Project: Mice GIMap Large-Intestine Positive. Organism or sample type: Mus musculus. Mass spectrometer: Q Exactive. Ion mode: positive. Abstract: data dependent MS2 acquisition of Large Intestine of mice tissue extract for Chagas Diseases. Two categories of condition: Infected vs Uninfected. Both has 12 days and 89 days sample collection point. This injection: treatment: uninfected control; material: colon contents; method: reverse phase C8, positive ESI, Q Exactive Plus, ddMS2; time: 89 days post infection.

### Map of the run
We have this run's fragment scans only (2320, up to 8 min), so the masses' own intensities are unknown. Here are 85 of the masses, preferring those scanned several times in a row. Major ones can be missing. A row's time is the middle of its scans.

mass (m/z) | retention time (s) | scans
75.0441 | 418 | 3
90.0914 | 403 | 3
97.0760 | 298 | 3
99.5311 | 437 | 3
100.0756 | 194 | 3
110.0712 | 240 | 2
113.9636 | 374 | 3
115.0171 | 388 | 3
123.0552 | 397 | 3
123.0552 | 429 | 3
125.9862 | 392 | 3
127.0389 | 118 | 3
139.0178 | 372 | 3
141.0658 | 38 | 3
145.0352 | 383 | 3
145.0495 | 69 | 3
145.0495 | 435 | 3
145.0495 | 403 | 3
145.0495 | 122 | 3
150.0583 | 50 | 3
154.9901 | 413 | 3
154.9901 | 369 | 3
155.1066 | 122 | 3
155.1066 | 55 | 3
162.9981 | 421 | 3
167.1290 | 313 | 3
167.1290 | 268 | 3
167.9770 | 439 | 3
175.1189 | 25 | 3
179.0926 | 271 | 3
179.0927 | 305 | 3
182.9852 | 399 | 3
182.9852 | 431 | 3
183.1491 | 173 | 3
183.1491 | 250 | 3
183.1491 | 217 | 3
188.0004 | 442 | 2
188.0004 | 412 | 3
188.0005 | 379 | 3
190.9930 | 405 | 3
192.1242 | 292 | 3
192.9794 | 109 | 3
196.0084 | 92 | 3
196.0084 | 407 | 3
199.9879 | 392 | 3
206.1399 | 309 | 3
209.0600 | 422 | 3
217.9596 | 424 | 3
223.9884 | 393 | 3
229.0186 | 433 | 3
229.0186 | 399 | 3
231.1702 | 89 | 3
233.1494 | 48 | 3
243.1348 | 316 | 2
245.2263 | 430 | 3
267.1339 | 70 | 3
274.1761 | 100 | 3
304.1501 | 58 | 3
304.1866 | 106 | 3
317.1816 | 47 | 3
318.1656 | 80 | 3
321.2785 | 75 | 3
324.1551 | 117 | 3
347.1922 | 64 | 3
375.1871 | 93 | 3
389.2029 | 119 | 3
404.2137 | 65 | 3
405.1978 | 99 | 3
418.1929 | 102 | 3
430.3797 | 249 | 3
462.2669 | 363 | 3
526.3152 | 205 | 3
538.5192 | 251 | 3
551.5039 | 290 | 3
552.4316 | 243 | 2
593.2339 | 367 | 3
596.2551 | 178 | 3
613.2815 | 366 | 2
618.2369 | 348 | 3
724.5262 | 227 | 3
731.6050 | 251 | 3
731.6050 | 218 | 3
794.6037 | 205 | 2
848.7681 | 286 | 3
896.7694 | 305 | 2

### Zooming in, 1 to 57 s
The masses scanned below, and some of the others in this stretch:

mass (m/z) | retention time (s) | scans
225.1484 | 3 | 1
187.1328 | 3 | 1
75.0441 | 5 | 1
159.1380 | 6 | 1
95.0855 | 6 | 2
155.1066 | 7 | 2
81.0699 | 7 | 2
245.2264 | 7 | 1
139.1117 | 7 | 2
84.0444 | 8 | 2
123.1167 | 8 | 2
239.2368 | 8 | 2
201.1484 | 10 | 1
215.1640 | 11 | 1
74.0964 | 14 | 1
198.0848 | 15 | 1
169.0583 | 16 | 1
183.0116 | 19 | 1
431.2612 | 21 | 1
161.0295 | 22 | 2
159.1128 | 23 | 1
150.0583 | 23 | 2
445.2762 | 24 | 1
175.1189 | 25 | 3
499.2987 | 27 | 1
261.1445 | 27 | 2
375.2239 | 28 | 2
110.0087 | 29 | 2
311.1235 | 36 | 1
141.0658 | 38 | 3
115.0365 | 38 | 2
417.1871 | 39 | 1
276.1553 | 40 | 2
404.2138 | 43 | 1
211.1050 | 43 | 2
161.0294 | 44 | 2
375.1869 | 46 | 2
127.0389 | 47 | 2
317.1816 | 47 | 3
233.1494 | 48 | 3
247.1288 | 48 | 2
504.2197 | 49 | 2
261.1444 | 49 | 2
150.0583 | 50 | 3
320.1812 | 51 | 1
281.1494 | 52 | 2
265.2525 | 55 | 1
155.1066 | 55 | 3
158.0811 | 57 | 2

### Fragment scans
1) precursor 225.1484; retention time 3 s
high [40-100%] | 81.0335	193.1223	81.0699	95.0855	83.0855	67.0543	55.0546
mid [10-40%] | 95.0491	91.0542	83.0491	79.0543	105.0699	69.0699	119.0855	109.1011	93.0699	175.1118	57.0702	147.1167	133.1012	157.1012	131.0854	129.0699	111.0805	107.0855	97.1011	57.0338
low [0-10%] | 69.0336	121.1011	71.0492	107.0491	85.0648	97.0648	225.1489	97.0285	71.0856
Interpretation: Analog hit: FA 18:4;O | [M+H]+ | delta -68.0626 | -C5H8. Ion C13H21O3+, neutral C13H20O3. Treat the relationship as a lead only.
Peaks: m/z 55.0546 C4H7+; m/z 57.0338 C3H5O+; m/z 67.0543 C5H7+; m/z 69.0336 C4H5O+; m/z 69.0699 C5H9+; m/z 71.0492 C4H7O+; m/z 79.0543 C6H7+; m/z 81.0335 C5H5O+; m/z 81.0699 C6H9+; m/z 83.0491 C5H7O+; m/z 83.0855 C6H11+; m/z 91.0542 C7H7+; m/z 93.0699 C7H9+; m/z 95.0491 C6H7O+; m/z 95.0855 C7H11+; m/z 97.0648 C6H9O+; m/z 97.1011 C7H13+; m/z 105.0699 C8H9+; m/z 107.0491 C7H7O+; m/z 107.0855 C8H11+; m/z 109.1011 C8H13+; m/z 111.0805 C7H11O+; m/z 119.0855 C9H11+; m/z 121.1011 C9H13+; m/z 131.0854 C10H11+; m/z 133.1012 C10H13+ loss of C3H8O3; m/z 147.1167 C11H15+ loss of C2H6O3; m/z 225.1489 C13H21O3+ (precursor)

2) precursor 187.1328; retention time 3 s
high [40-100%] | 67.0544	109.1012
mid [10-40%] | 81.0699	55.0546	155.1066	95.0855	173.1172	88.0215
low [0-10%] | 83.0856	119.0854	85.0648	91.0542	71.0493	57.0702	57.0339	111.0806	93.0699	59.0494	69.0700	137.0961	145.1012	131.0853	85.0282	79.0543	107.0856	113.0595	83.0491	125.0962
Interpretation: C10H19O3+; most likely C10H18O3 as [M+H]+. No structure assigned.
Structure candidates for C10H18O3 [M+H]+, most likely first: Methyl 9-oxononanoate, COC(=O)CCCCCCCC=O, p=0.29; none of these, p=0.71
Peaks: m/z 55.0546 C4H7+; m/z 57.0339 C3H5O+; m/z 57.0702 C4H9+; m/z 59.0494 C3H7O+; m/z 67.0544 C5H7+; m/z 69.0700 C5H9+; m/z 71.0493 C4H7O+; m/z 81.0699 C6H9+; m/z 83.0856 C6H11+; m/z 85.0648 C5H9O+; m/z 91.0542 C7H7+; m/z 93.0699 C7H9+; m/z 95.0855 C7H11+ loss of C3H8O3; m/z 109.1012 C8H13+ loss of C2H6O3; m/z 111.0806 C7H11O+ loss of C3H8O2; m/z 119.0854 C9H11+; m/z 155.1066 C9H15O2+ loss of CH4O; m/z 173.1172 C9H17O3+ loss of CH2

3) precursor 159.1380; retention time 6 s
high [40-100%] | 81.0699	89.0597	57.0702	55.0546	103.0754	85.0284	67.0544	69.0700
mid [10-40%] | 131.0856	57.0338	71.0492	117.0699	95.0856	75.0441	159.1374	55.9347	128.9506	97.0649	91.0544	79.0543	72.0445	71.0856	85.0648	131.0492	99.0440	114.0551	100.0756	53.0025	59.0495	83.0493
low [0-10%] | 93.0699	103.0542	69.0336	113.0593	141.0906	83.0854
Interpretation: C9H19O2+; most likely C9H18O2 as [M+H]+. No structure assigned. Likely class: Fatty Acyls.
Structure candidates for C9H18O2 [M+H]+, most likely first: Perlargonic acid, CCCCCCCCC(=O)O, p=0.17; 7-methyloctanoic acid, CC(C)CCCCCC(=O)O, p=0.14; 6-methyloctanoic acid, CCC(C)CCCCC(=O)O, p=0.07; 4-Methyl-octanoic Acid, CCCCC(C)CCC(=O)O, p=0.05; 4-hydroxynon-2-en-1-ol, CCCCCC(O)C=CCO, p=0.03; none of these, p=0.54
Peaks: m/z 55.0546 C4H7+; m/z 57.0338 C3H5O+; m/z 57.0702 C4H9+; m/z 59.0495 C3H7O+; m/z 67.0544 C5H7+; m/z 69.0336 C4H5O+; m/z 69.0700 C5H9+ loss of C4H10O2; m/z 71.0492 C4H7O+ loss of C5H12O; m/z 71.0856 C5H11+ loss of C4H8O2; m/z 75.0441 C3H7O2+ loss of C6H12; m/z 79.0543 C6H7+; m/z 81.0699 C6H9+; m/z 83.0493 C5H7O+; m/z 83.0854 C6H11+ loss of C3H8O2; m/z 85.0648 C5H9O+ loss of C4H10O; m/z 93.0699 C7H9+; m/z 95.0856 C7H11+; m/z 97.0649 C6H9O+; m/z 103.0754 C5H11O2+ loss of C4H8; m/z 159.1374 C9H19O2+ (precursor)

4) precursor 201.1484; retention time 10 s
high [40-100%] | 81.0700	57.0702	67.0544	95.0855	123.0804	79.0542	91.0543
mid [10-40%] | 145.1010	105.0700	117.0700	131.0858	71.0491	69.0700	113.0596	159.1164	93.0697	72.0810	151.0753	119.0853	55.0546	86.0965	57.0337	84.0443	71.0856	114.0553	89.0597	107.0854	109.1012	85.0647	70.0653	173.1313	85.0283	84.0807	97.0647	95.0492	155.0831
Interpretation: By mass alone: 113.0596 C6H9O2+, 109.1012 C8H13+, 97.0647 C6H9O+, 95.0855 C7H11+, 89.0597 C4H9O2+, 85.0647 C5H9O+, 85.0283 C4H5O2+, 81.0700 C6H9+, 71.0856 C5H11+, 71.0491 C4H7O+, 69.0700 C5H9+, 67.0544 C5H7+, 57.0702 C4H9+, 57.0337 C3H5O+, 55.0546 C4H7+. Formula: undetermined. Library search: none.

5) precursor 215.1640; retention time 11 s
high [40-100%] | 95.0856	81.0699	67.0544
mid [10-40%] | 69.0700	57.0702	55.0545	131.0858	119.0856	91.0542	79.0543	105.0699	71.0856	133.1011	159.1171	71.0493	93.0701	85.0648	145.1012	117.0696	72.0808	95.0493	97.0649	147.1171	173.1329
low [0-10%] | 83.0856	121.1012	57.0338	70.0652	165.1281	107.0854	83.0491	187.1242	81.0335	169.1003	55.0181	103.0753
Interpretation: C12H23O3+; most likely C12H22O3 as [M+H]+. No structure assigned.
Peaks: m/z 55.0181 C3H3O+; m/z 55.0545 C4H7+; m/z 57.0338 C3H5O+; m/z 57.0702 C4H9+; m/z 67.0544 C5H7+; m/z 69.0700 C5H9+; m/z 71.0493 C4H7O+; m/z 71.0856 C5H11+; m/z 79.0543 C6H7+; m/z 81.0335 C5H5O+; m/z 81.0699 C6H9+; m/z 83.0491 C5H7O+; m/z 83.0856 C6H11+; m/z 85.0648 C5H9O+; m/z 91.0542 C7H7+; m/z 93.0701 C7H9+; m/z 95.0493 C6H7O+; m/z 95.0856 C7H11+; m/z 97.0649 C6H9O+; m/z 103.0753 C5H11O2+; m/z 105.0699 C8H9+; m/z 107.0854 C8H11+; m/z 117.0696 C9H9+; m/z 119.0856 C9H11+; m/z 121.1012 C9H13+; m/z 131.0858 C10H11+; m/z 133.1011 C10H13+; m/z 145.1012 C11H13+; m/z 147.1171 C11H15+; m/z 165.1281 C11H17O+

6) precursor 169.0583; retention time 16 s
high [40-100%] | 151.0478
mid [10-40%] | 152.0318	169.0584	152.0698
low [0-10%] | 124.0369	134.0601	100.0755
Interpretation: [M+Na]+ of C5H10N2O3: Glutamine, NC(=O)CCC(N)C(=O)O.
Structure candidates for C5H10N2O3 [M+Na]+, most likely first: Glutamine, NC(=O)CCC(N)C(=O)O, p=0.93; none of these, p=0.07
Peaks: m/z 124.0369 C4H7NNaO2+ loss of CH3NO; m/z 151.0478 C5H8N2NaO2+ loss of H2O; m/z 152.0318 C5H7NNaO3+ loss of NH3; m/z 169.0584 C5H10N2NaO3+ (precursor)

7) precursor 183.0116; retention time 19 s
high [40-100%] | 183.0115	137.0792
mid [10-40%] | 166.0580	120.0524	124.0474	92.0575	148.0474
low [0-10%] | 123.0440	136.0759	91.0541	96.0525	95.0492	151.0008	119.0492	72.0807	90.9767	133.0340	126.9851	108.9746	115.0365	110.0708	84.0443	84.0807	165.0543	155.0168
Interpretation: By mass alone: 123.0440 C7H7O2+, 95.0492 C6H7O+, 91.0541 C7H7+. Formula: undetermined. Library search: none.

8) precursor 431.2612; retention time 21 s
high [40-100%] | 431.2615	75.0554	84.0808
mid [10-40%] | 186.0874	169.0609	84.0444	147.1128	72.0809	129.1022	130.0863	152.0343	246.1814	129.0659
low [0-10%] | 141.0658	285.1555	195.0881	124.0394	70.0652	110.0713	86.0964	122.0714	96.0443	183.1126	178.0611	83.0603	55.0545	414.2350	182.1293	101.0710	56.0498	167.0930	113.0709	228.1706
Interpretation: C18H35N6O6+; most likely C18H34N6O6 as [M+H]+. No structure assigned. Likely class: Polypeptides.
Structure candidates for C18H34N6O6 [M+H]+, most likely first: CC(C)C(NC(=O)C(CCC(N)=O)NC(=O)CN)C(=O)NC(CCCCN)C(=O)O (in silico), p=0.15; none of these, p=0.85
Peaks: m/z 55.0545 C4H7+; m/z 70.0652 C4H8N+; m/z 72.0809 C4H10N+; m/z 75.0554 C2H7N2O+; m/z 83.0603 C4H7N2+; m/z 84.0444 C4H6NO+; m/z 84.0808 C5H10N+; m/z 86.0964 C5H12N+; m/z 96.0443 C5H6NO+; m/z 110.0713 C5H8N3+; m/z 122.0714 C6H8N3+; m/z 124.0394 C6H6NO2+; m/z 129.0659 C5H9N2O2+; m/z 129.1022 C6H13N2O+; m/z 130.0863 C6H12NO2+; m/z 141.0658 C6H9N2O2+; m/z 147.1128 C6H15N2O2+; m/z 152.0343 C7H6NO3+; m/z 169.0609 C7H9N2O3+; m/z 178.0611 C8H8N3O2+; m/z 182.1293 C9H16N3O+; m/z 183.1126 C9H15N2O2+; m/z 186.0874 C7H12N3O3+; m/z 195.0881 C8H11N4O2+; m/z 246.1814 C11H24N3O3+; m/z 285.1555 C12H21N4O4+; m/z 414.2350 C18H32N5O6+ loss of NH3; m/z 431.2615 C18H35N6O6+ (precursor)

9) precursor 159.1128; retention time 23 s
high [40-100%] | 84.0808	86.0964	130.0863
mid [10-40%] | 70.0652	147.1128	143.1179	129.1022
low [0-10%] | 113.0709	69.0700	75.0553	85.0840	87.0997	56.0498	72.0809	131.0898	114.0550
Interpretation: C7H15N2O2+; most likely C7H14N2O2 as [M+H]+. No structure assigned.
Structure candidates for C7H14N2O2 [M+H]+, most likely first: NCCCCCNC(=O)C=O (in silico), p=0.16; CC(=O)C(=O)NCCCCN (in silico), p=0.04; none of these, p=0.80
Peaks: m/z 69.0700 C5H9+ loss of C2H6N2O2; m/z 70.0652 C4H8N+ loss of C3H7NO2; m/z 75.0553 C2H7N2O+ loss of C5H8O; m/z 84.0808 C5H10N+ loss of C2H5NO2; m/z 86.0964 C5H12N+ loss of C2H3NO2; m/z 113.0709 C5H9N2O+ loss of C2H6O; m/z 129.1022 C6H13N2O+ loss of CH2O; m/z 130.0863 C6H12NO2+ loss of CH3N

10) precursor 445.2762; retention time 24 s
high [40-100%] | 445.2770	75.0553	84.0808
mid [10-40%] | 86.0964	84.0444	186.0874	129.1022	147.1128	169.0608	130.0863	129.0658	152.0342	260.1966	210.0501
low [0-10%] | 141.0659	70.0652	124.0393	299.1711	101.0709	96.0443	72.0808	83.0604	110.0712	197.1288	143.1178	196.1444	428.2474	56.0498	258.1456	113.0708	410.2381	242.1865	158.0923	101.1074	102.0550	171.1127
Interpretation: Ion formula probably C19H37N6O6+.
Peaks: m/z 56.0498 C3H6N+; m/z 70.0652 C4H8N+; m/z 72.0808 C4H10N+; m/z 75.0553 C2H7N2O+; m/z 83.0604 C4H7N2+; m/z 84.0444 C4H6NO+; m/z 84.0808 C5H10N+; m/z 86.0964 C5H12N+; m/z 96.0443 C5H6NO+; m/z 101.0709 C4H9N2O+; m/z 110.0712 C5H8N3+; m/z 113.0708 C5H9N2O+; m/z 124.0393 C6H6NO2+; m/z 129.0658 C5H9N2O2+; m/z 129.1022 C6H13N2O+; m/z 130.0863 C6H12NO2+; m/z 141.0659 C6H9N2O2+; m/z 143.1178 C7H15N2O+; m/z 147.1128 C6H15N2O2+; m/z 152.0342 C7H6NO3+; m/z 169.0608 C7H9N2O3+; m/z 186.0874 C7H12N3O3+; m/z 196.1444 C10H18N3O+; m/z 197.1288 C10H17N2O2+; m/z 210.0501 C8H8N3O4+; m/z 258.1456 C11H20N3O4+; m/z 260.1966 C12H26N3O3+; m/z 299.1711 C13H23N4O4+; m/z 445.2770 C19H37N6O6+ (precursor)

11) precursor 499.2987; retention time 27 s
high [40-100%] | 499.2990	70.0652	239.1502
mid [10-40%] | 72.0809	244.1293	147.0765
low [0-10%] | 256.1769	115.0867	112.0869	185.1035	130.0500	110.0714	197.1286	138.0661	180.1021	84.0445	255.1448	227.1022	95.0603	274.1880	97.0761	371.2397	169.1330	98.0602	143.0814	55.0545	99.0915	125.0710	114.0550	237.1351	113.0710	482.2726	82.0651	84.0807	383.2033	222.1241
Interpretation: Ion formula probably C21H39N8O6+. Likely class: Polypeptides.
Peaks: m/z 70.0652 C4H8N+; m/z 72.0809 C4H10N+; m/z 84.0445 C4H6NO+; m/z 95.0603 C5H7N2+; m/z 97.0761 C5H9N2+; m/z 110.0714 C5H8N3+; m/z 112.0869 C5H10N3+; m/z 115.0867 C5H11N2O+; m/z 130.0500 C5H8NO3+; m/z 138.0661 C6H8N3O+; m/z 147.0765 C5H11N2O3+; m/z 169.1330 C9H17N2O+; m/z 180.1021 C10H14NO2+; m/z 185.1035 C7H13N4O2+; m/z 197.1286 C10H17N2O2+; m/z 227.1022 C10H15N2O4+; m/z 239.1502 C11H19N4O2+; m/z 244.1293 C10H18N3O4+; m/z 255.1448 C11H19N4O3+; m/z 256.1769 C11H22N5O2+; m/z 274.1880 C11H24N5O3+; m/z 371.2397 C16H31N6O4+; m/z 499.2990 C21H39N8O6+ (precursor)

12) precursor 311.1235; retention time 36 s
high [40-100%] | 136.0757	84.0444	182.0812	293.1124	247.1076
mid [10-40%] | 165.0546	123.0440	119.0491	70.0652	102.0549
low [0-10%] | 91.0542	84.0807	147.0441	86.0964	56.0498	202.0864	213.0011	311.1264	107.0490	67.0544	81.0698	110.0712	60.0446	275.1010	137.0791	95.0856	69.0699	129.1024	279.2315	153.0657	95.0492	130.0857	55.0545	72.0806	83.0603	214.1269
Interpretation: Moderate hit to alpha-Glutamyl-Tyrosine, NC(CCC(=O)O)C(O)=NC(Cc1ccc(O)cc1)C(=O)O; C14H18N2O6 as [M+H]+. The formula is firmer than the structure.
Peaks: m/z 84.0444 C4H6NO+; m/z 102.0549 C4H8NO2+; m/z 136.0757 C8H10NO+; m/z 153.0657 C7H9N2O2+; m/z 165.0546 C9H9O3+; m/z 182.0812 C9H12NO3+; m/z 202.0864 C12H12NO2+; m/z 247.1076 C13H15N2O3+ loss of CH2O2 + H2O; m/z 293.1124 C14H17N2O5+ loss of H2O; m/z 311.1264 C14H19N2O6+ (precursor)

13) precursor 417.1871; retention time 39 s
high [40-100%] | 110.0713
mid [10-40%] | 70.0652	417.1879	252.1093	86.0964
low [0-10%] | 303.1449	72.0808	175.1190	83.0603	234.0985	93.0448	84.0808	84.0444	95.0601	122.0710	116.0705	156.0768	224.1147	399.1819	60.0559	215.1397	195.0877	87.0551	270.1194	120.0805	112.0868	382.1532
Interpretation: C19H25N6O5+; most likely C19H24N6O5 as [M+H]+. No structure assigned. Likely class: Polypeptides.
Structure candidates for C19H24N6O5 [M+H]+, most likely first: NCC(=O)NCC(=O)NC(Cc1cnc[nH]1)C(=O)NC(Cc1ccccc1)C(=O)O (in silico), p=0.13; NC(Cc1cnc[nH]1)C(=O)NCC(=O)NCC(=O)NC(Cc1ccccc1)C(=O)O (in silico), p=0.05; none of these, p=0.82
Peaks: m/z 70.0652 C4H8N+; m/z 72.0808 C4H10N+; m/z 83.0603 C4H7N2+; m/z 84.0444 C4H6NO+; m/z 84.0808 C5H10N+; m/z 86.0964 C5H12N+; m/z 93.0448 C5H5N2+; m/z 110.0713 C5H8N3+; m/z 175.1190 C6H15N4O2+; m/z 234.0985 C10H12N5O2+; m/z 252.1093 C10H14N5O3+; m/z 303.1449 C15H19N4O3+; m/z 417.1879 C19H25N6O5+ (precursor)

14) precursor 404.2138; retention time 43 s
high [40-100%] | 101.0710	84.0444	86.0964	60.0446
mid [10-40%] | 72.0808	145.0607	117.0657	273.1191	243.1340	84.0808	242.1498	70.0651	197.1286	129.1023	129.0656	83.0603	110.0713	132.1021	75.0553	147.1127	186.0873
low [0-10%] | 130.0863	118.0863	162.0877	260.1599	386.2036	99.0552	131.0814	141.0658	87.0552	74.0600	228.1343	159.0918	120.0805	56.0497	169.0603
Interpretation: C16H30N5O7+; most likely C16H29N5O7 as [M+H]+. No structure assigned.
Structure candidates for C16H29N5O7 [M+H]+, most likely first: CC(C)CC(NC(=O)C(CCC(N)=O)NC(=O)CNC(=O)C(N)CO)C(=O)O (in silico), p=0.15; none of these, p=0.85
Peaks: m/z 56.0497 C3H6N+; m/z 60.0446 C2H6NO+; m/z 70.0651 C4H8N+; m/z 72.0808 C4H10N+; m/z 74.0600 C3H8NO+; m/z 75.0553 C2H7N2O+; m/z 83.0603 C4H7N2+; m/z 84.0444 C4H6NO+; m/z 84.0808 C5H10N+; m/z 86.0964 C5H12N+; m/z 87.0552 C3H7N2O+; m/z 99.0552 C4H7N2O+; m/z 101.0710 C4H9N2O+; m/z 110.0713 C5H8N3+; m/z 117.0657 C4H9N2O2+; m/z 118.0863 C5H12NO2+; m/z 120.0805 C8H10N+; m/z 129.0656 C5H9N2O2+; m/z 129.1023 C6H13N2O+; m/z 130.0863 C6H12NO2+; m/z 131.0814 C5H11N2O2+; m/z 132.1021 C6H14NO2+; m/z 141.0658 C6H9N2O2+; m/z 145.0607 C5H9N2O3+; m/z 147.1127 C6H15N2O2+; m/z 159.0918 C10H11N2+; m/z 162.0877 C5H12N3O3+; m/z 169.0603 C7H9N2O3+; m/z 186.0873 C7H12N3O3+; m/z 197.1286 C10H17N2O2+; m/z 228.1343 C10H18N3O3+; m/z 242.1498 C11H20N3O3+; m/z 243.1340 C11H19N2O4+; m/z 260.1599 C11H22N3O4+; m/z 273.1191 C10H17N4O5+; m/z 386.2036 C16H28N5O6+ loss of H2O

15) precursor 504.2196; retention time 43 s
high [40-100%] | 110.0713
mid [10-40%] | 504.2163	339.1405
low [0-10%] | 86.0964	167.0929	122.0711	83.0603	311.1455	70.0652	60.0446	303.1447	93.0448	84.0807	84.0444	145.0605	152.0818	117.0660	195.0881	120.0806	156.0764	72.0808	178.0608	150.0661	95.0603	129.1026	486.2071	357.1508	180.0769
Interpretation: C22H30N7O7+; most likely C22H29N7O7 as [M+H]+. No structure assigned. Likely class: Polypeptides.
Structure candidates for C22H29N7O7 [M+H]+, most likely first: NC(CO)C(=O)NCC(=O)NCC(=O)NC(Cc1cnc[nH]1)C(=O)NC(Cc1ccccc1)C(=O)O (in silico), p=0.17; NCC(=O)NC(CO)C(=O)NCC(=O)NC(Cc1cnc[nH]1)C(=O)NC(Cc1ccccc1)C(=O)O (in silico), p=0.03; none of these, p=0.80
Peaks: m/z 60.0446 C2H6NO+; m/z 70.0652 C4H8N+; m/z 83.0603 C4H7N2+; m/z 84.0444 C4H6NO+; m/z 84.0807 C5H10N+; m/z 86.0964 C5H12N+; m/z 93.0448 C5H5N2+; m/z 110.0713 C5H8N3+; m/z 122.0711 C6H8N3+; m/z 145.0605 C5H9N2O3+; m/z 167.0929 C7H11N4O+; m/z 311.1455 C12H19N6O4+; m/z 339.1405 C13H19N6O5+; m/z 504.2163 C22H30N7O7+ (precursor)

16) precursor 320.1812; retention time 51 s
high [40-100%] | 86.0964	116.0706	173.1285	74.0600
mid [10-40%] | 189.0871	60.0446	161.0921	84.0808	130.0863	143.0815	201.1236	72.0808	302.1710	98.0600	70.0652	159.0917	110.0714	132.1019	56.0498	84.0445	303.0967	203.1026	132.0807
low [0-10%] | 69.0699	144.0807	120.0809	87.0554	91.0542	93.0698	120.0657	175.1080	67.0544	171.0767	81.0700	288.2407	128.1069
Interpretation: C13H26N3O6+; most likely C13H25N3O6 as [M+H]+. No structure assigned.
Structure candidates for C13H25N3O6 [M+H]+, most likely first: Ser-Thr-Ile, CCC(C)C(NC(=O)C(NC(=O)C(N)CO)C(C)O)C(=O)O, p=0.25; Ser-Thr-Leu, CC(C)CC(NC(=O)C(NC(=O)C(N)CO)C(C)O)C(=O)O, p=0.07; none of these, p=0.68
Peaks: m/z 56.0498 C3H6N+; m/z 60.0446 C2H6NO+; m/z 67.0544 C5H7+; m/z 69.0699 C5H9+; m/z 70.0652 C4H8N+; m/z 72.0808 C4H10N+; m/z 74.0600 C3H8NO+; m/z 81.0700 C6H9+; m/z 84.0445 C4H6NO+; m/z 84.0808 C5H10N+; m/z 86.0964 C5H12N+; m/z 87.0554 C3H7N2O+; m/z 91.0542 C7H7+; m/z 93.0698 C7H9+; m/z 98.0600 C5H8NO+; m/z 110.0714 C5H8N3+; m/z 116.0706 C5H10NO2+; m/z 120.0657 C4H10NO3+; m/z 120.0809 C8H10N+; m/z 128.1069 C7H14NO+; m/z 130.0863 C6H12NO2+; m/z 132.0807 C9H10N+; m/z 132.1019 C6H14NO2+; m/z 143.0815 C6H11N2O2+; m/z 144.0807 C10H10N+; m/z 159.0917 C10H11N2+; m/z 161.0921 C6H13N2O3+; m/z 171.0767 C7H11N2O3+; m/z 173.1285 C8H17N2O2+; m/z 175.1080 C7H15N2O3+; m/z 189.0871 C7H13N2O4+; m/z 201.1236 C9H17N2O3+; m/z 203.1026 C8H15N2O4+; m/z 302.1710 C13H24N3O5+ loss of H2O

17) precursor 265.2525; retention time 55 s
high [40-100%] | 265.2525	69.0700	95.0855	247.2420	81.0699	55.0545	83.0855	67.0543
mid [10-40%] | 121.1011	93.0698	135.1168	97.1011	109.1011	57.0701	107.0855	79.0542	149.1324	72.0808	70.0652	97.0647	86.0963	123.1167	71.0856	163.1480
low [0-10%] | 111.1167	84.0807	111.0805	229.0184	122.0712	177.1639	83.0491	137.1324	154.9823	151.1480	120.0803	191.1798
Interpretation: [M+H-H2O]+ of FA 18:1, C18H34O2; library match, given at the level the spectrum supports. Belongs to fatty acid.
Peaks: m/z 55.0545 C4H7+; m/z 57.0701 C4H9+; m/z 67.0543 C5H7+; m/z 69.0700 C5H9+; m/z 71.0856 C5H11+; m/z 79.0542 C6H7+; m/z 81.0699 C6H9+; m/z 83.0491 C5H7O+; m/z 83.0855 C6H11+; m/z 93.0698 C7H9+; m/z 95.0855 C7H11+; m/z 97.0647 C6H9O+; m/z 97.1011 C7H13+; m/z 107.0855 C8H11+; m/z 109.1011 C8H13+; m/z 111.0805 C7H11O+; m/z 111.1167 C8H15+; m/z 121.1011 C9H13+; m/z 123.1167 C9H15+; m/z 135.1168 C10H15+; m/z 137.1324 C10H17+; m/z 149.1324 C11H17+; m/z 151.1480 C11H19+; m/z 163.1480 C12H19+; m/z 177.1639 C13H21+ loss of C5H12O; m/z 191.1798 C14H23+ loss of C4H10O; m/z 247.2420 C18H31+ loss of H2O; m/z 265.2525 C18H33O+ (precursor)

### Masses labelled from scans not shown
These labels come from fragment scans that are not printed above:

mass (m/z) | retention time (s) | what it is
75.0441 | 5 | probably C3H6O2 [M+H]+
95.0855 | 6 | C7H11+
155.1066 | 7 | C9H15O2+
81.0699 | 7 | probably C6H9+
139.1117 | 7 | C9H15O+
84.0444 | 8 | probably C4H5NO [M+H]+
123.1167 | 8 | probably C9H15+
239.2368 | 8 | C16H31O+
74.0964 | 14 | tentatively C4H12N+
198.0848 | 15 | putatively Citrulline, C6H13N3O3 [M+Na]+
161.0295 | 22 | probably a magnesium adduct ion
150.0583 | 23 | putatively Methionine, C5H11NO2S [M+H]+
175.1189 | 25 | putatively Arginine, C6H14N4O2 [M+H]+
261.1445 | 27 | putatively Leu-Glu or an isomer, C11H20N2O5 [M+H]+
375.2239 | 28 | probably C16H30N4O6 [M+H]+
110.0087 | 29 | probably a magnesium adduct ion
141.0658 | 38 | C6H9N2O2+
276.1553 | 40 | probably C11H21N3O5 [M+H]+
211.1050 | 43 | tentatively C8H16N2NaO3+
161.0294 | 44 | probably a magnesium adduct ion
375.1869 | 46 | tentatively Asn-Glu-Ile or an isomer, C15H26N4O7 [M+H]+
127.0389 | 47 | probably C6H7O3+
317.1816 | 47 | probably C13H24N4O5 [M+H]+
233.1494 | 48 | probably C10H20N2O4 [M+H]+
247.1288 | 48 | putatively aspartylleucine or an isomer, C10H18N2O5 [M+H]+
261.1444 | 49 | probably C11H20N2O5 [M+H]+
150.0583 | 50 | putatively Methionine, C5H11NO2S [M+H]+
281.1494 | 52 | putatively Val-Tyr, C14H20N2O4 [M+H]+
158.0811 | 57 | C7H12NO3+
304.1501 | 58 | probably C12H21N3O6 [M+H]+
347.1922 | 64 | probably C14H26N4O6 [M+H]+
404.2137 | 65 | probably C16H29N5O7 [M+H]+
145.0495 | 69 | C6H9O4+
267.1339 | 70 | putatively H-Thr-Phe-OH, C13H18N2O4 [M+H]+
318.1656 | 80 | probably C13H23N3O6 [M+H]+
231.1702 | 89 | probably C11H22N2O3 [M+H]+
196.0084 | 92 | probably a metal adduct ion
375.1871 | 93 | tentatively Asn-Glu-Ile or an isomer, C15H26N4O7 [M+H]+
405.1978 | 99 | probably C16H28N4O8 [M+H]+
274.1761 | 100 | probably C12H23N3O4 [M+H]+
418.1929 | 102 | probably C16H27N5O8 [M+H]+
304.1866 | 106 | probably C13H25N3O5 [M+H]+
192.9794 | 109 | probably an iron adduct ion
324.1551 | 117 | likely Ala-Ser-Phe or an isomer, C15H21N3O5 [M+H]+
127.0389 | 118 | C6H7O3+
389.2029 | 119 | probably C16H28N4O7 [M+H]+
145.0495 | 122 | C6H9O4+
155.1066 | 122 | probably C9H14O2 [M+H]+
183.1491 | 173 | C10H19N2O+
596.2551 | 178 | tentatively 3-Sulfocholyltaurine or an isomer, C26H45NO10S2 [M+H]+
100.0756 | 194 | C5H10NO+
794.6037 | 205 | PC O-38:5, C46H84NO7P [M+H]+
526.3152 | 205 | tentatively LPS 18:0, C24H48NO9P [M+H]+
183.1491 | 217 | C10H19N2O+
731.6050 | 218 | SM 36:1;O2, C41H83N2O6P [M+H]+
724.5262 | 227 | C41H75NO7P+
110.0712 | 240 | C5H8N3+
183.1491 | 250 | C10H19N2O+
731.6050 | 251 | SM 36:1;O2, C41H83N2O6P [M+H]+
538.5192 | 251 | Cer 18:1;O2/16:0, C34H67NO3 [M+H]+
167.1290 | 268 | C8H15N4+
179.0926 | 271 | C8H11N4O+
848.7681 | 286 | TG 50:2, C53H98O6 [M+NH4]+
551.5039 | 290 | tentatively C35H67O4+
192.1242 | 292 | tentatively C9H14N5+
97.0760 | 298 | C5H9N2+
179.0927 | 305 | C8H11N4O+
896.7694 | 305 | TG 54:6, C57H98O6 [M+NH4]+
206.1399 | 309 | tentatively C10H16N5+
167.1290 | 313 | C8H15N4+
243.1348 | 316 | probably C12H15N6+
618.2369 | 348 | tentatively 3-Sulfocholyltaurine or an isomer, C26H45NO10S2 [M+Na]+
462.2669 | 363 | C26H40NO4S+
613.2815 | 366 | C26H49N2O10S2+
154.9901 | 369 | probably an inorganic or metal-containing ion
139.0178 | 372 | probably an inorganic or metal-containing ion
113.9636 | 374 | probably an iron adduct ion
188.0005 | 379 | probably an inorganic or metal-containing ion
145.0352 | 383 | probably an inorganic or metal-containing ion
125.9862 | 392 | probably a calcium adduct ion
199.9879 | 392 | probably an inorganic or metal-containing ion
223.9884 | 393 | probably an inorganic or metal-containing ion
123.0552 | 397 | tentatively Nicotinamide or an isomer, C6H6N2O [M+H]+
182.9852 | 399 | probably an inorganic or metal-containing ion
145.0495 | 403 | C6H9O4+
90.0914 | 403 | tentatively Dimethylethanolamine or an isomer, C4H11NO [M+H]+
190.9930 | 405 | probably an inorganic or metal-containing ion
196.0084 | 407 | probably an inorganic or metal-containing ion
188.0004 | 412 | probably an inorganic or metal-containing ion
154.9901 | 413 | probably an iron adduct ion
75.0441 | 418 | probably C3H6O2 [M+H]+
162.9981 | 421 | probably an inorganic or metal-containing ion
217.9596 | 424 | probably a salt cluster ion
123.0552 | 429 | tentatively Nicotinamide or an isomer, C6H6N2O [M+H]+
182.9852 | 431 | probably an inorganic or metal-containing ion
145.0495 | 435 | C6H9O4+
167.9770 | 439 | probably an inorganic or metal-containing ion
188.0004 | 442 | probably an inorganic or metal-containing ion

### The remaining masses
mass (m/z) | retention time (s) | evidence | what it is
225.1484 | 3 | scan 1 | probably C13H20O3 [M+H]+
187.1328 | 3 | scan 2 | probably C10H18O3 [M+H]+
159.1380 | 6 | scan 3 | probably C9H18O2 [M+H]+
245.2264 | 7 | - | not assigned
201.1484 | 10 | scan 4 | not assigned
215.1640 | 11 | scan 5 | probably C12H22O3 [M+H]+
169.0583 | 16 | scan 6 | Glutamine, C5H10N2O3 [M+Na]+
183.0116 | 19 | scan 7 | not assigned
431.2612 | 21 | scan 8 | probably C18H34N6O6 [M+H]+
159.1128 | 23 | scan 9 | probably C7H14N2O2 [M+H]+
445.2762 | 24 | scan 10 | tentatively C19H37N6O6+
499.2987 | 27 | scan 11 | tentatively C21H39N8O6+
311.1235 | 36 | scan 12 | tentatively alpha-Glutamyl-Tyrosine or an isomer, C14H18N2O6 [M+H]+
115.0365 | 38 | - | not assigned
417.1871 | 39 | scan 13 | probably C19H24N6O5 [M+H]+
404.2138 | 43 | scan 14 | probably C16H29N5O7 [M+H]+
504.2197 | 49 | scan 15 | probably C22H29N7O7 [M+H]+
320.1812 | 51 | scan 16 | probably C13H25N3O6 [M+H]+
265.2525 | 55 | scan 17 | putatively FA 18:1, C18H34O2 [M+H-H2O]+
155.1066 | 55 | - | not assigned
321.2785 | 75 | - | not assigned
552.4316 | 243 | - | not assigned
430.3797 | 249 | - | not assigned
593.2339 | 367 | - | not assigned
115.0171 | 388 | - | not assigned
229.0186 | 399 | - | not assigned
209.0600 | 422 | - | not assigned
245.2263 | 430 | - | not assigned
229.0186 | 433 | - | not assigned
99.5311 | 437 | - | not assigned